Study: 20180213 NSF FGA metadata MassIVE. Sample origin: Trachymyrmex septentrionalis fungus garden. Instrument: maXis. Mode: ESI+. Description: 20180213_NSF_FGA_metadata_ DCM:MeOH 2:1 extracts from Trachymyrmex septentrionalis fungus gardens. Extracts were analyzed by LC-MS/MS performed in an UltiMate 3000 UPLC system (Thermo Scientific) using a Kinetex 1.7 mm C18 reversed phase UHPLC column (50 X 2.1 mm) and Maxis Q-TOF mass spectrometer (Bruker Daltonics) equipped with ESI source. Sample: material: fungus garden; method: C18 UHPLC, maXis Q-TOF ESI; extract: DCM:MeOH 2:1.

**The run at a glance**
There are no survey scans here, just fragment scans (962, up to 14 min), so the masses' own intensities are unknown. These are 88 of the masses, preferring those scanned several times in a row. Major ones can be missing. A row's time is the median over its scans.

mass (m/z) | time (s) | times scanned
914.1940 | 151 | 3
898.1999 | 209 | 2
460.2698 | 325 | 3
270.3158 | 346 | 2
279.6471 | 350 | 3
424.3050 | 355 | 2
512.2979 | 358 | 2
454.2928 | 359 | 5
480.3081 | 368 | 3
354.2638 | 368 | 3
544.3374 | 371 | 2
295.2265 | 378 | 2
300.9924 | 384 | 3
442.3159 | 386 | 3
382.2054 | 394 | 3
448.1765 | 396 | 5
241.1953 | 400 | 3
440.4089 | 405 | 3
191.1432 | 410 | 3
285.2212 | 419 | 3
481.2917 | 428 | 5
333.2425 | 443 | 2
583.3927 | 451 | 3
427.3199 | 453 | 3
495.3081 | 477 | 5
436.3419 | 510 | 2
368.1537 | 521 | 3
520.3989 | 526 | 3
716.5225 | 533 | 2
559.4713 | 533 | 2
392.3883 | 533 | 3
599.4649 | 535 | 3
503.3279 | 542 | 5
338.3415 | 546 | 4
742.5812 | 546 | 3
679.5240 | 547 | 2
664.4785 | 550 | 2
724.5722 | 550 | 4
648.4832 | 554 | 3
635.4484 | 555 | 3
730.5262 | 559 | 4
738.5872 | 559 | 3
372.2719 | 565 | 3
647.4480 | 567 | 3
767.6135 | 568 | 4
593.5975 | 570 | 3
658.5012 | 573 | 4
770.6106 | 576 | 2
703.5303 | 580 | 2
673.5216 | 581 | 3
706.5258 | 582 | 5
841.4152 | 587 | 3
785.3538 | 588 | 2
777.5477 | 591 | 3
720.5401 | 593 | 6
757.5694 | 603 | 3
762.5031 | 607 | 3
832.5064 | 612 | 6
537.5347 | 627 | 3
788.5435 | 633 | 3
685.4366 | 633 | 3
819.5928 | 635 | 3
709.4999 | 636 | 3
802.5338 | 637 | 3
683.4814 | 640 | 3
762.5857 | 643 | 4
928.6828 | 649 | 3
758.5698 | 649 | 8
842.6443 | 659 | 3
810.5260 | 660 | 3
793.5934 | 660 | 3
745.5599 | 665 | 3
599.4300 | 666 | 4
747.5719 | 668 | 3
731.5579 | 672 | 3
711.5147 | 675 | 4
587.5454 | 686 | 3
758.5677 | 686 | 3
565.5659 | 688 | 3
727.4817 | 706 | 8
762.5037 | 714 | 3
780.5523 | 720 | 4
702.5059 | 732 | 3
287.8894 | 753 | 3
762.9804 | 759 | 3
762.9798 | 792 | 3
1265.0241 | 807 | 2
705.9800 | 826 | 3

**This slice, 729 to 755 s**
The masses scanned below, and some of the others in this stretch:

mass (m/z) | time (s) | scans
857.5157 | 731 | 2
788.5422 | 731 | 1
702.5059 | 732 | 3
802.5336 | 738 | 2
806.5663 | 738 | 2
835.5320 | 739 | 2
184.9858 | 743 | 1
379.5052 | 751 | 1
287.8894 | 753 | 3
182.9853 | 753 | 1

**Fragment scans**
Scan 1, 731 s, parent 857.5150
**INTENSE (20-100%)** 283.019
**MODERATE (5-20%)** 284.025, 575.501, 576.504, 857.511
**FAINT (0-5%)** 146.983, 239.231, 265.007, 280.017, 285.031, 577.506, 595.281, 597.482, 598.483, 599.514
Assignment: C43H79NaO13P+; most likely C43H79O13P as [M+Na]+. No structure assigned. (p = 0.96) Class: Glycerophospholipids.

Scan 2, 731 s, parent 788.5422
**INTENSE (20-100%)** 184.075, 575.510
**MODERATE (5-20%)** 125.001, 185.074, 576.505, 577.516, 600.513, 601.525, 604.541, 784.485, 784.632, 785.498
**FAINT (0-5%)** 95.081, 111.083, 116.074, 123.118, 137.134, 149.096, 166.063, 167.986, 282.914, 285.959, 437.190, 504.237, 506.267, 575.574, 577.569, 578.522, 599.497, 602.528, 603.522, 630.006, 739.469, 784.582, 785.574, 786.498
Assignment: C42H79NO10P+; most likely C42H78NO10P as [M+H]+. No structure assigned. (p = 0.99). Class: Glycerophospholipids.
Peak assignments:
  184.075 C12H10NO+
  600.513 C35H71NO4P+ loss of C7H8O6
  604.541 C35H75NO4P+ loss of C7H4O6

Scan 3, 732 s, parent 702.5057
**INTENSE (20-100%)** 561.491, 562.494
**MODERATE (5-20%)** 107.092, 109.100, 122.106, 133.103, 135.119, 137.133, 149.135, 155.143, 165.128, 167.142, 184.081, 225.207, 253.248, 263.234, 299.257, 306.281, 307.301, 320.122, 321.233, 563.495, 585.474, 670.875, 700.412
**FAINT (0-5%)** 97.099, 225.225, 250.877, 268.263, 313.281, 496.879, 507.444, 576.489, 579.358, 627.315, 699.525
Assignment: phosphatidylethanolamine; PE 33:2; C38H72NO8P; [M+H]+.
Peak assignments:
  109.100 C8H13+
  137.133 C10H17+
  155.143 C10H19O+
  165.128 C11H17O+
  167.142 C11H19O+
  268.263 C17H34NO+
  299.257 C18H35O3+
  306.281 C20H36NO+
  307.301 C21H39O+
  561.491 C36H65O4+ loss of C2H8NO4P

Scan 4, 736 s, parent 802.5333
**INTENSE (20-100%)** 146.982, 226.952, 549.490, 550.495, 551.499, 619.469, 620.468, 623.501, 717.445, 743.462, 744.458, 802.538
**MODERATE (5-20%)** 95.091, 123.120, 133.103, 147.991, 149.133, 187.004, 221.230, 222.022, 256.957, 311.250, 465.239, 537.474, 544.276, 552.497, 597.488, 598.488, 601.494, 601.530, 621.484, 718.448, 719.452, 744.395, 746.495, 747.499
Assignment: Tentative composition C46H77NO8P+. This scan alone may not settle the call. (p = 0.70).
Peak assignments:
  149.133 C11H17+
  465.239 C25H38O6P+
  552.497 C34H66NO4+
  717.445 C41H66O8P+ loss of C5H11N
  743.462 C43H68O8P+ loss of C3H9N
  744.458 C42H67NO8P+ loss of C4H10
  747.499 C43H72O8P+ loss of C3H5N
  802.538 precursor

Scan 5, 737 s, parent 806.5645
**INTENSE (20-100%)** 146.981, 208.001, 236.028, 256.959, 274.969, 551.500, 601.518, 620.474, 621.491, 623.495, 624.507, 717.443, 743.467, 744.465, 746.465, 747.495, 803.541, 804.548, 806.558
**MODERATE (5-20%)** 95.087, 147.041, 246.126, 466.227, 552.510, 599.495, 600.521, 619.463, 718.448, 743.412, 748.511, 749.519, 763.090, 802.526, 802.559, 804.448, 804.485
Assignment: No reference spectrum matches. Formula: undetermined. Precursor loses C3H9N to 747.495.

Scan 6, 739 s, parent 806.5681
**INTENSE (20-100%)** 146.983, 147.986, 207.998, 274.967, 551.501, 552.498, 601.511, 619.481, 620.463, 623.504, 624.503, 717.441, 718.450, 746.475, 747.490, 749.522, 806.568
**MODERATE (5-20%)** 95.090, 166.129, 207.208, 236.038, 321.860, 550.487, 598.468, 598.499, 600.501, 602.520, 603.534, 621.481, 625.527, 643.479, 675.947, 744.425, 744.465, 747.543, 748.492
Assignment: Likely the lipid PC 38:6 (C46H80NO8P, [M+H]+). (p = 0.75).
Peak assignments:
  146.983 C4H4O4P+
  551.501 C35H67O4+
  552.498 C34H66NO4+
  603.534 C39H71O4+
  619.481 C38H68O4P+ loss of C8H13NO4
  620.463 C33H67NO7P+ loss of C13H14O
  621.481 C34H70O7P+ loss of C12H11NO
  747.490 C43H72O8P+ loss of C3H9N
  806.568 precursor

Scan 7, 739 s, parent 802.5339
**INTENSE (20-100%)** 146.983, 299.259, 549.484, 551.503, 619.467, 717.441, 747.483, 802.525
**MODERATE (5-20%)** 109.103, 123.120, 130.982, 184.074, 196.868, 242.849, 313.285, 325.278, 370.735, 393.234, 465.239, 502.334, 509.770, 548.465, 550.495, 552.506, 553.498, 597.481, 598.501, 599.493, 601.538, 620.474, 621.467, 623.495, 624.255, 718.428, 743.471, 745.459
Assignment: A weak lead: PC O-36:6;O, C44H78NO8P, [M+Na]+. (p = 0.58).
Peak assignments:
  299.259 C18H35O3+
  552.506 C36H67NNaO+
  717.441 C39H67NaO8P+ loss of C5H11N
  802.525 precursor

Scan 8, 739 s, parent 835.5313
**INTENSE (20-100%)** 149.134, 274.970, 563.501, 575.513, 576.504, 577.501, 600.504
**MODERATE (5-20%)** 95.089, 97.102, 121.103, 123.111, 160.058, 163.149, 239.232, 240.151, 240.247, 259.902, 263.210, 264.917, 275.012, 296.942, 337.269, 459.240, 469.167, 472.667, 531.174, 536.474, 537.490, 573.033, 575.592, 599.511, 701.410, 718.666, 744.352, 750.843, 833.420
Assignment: Likely the lipid PI 34:2 (C43H79O13P, [M+H]+). (p = 0.75).
Peak assignments:
  97.102 C7H13+
  537.490 C34H65O4+
  563.501 C36H67O4+
  599.511 C36H72O4P+

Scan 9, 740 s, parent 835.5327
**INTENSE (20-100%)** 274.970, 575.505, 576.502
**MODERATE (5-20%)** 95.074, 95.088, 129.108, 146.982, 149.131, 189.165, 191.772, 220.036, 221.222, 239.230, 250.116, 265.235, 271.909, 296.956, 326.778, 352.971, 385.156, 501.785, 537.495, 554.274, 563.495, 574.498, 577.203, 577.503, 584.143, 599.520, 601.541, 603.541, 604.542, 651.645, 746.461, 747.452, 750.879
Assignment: C43H80O13P+; most likely C43H79O13P as [M+H]+. No structure assigned. (p = 0.75). Class: Glycerophospholipids.
Peak assignments:
  149.131 C11H17+
  575.505 C37H67O4+
  601.541 C36H73O6+
  603.541 C36H76O4P+
  747.452 C42H68O9P+

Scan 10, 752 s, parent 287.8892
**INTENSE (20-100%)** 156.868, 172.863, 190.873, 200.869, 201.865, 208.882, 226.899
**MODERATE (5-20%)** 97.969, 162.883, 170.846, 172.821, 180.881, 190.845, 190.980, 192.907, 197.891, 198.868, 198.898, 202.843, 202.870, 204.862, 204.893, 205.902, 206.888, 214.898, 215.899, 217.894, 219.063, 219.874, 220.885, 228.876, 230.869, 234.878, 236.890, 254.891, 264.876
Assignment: Tentative composition C4H5Cl2KNO5S+.

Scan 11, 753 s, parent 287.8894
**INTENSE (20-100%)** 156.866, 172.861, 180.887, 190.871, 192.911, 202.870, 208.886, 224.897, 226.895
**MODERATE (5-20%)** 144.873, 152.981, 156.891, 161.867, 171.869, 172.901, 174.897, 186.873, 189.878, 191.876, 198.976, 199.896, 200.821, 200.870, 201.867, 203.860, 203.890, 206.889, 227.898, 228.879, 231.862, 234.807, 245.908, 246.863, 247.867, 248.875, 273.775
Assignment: Tentative composition C4H5Cl2KNO5S+. (p = 0.60).
Peak assignments:
  172.861 Cl2KO2S+ loss of C4H5NO3
  231.862 CHCl2KNO4S+ loss of C3H4O
  246.863 C2H2Cl2KO5S+ loss of C2H3N

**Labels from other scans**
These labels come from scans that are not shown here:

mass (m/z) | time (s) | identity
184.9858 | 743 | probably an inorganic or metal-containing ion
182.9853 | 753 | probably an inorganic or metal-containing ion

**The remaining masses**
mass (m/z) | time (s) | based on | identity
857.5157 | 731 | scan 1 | probably C43H79O13P [M+Na]+
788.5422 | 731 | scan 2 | probably C42H78NO10P [M+H]+
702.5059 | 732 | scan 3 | PE 33:2, C38H72NO8P [M+H]+
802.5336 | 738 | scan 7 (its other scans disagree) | tentatively PC O-36:6;O, C44H78NO8P [M+Na]+
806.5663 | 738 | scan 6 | likely PC 38:6, C46H80NO8P [M+H]+
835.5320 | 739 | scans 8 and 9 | likely PI 34:2, C43H79O13P [M+H]+
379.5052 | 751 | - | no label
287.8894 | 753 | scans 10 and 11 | tentatively C4H5Cl2KNO5S+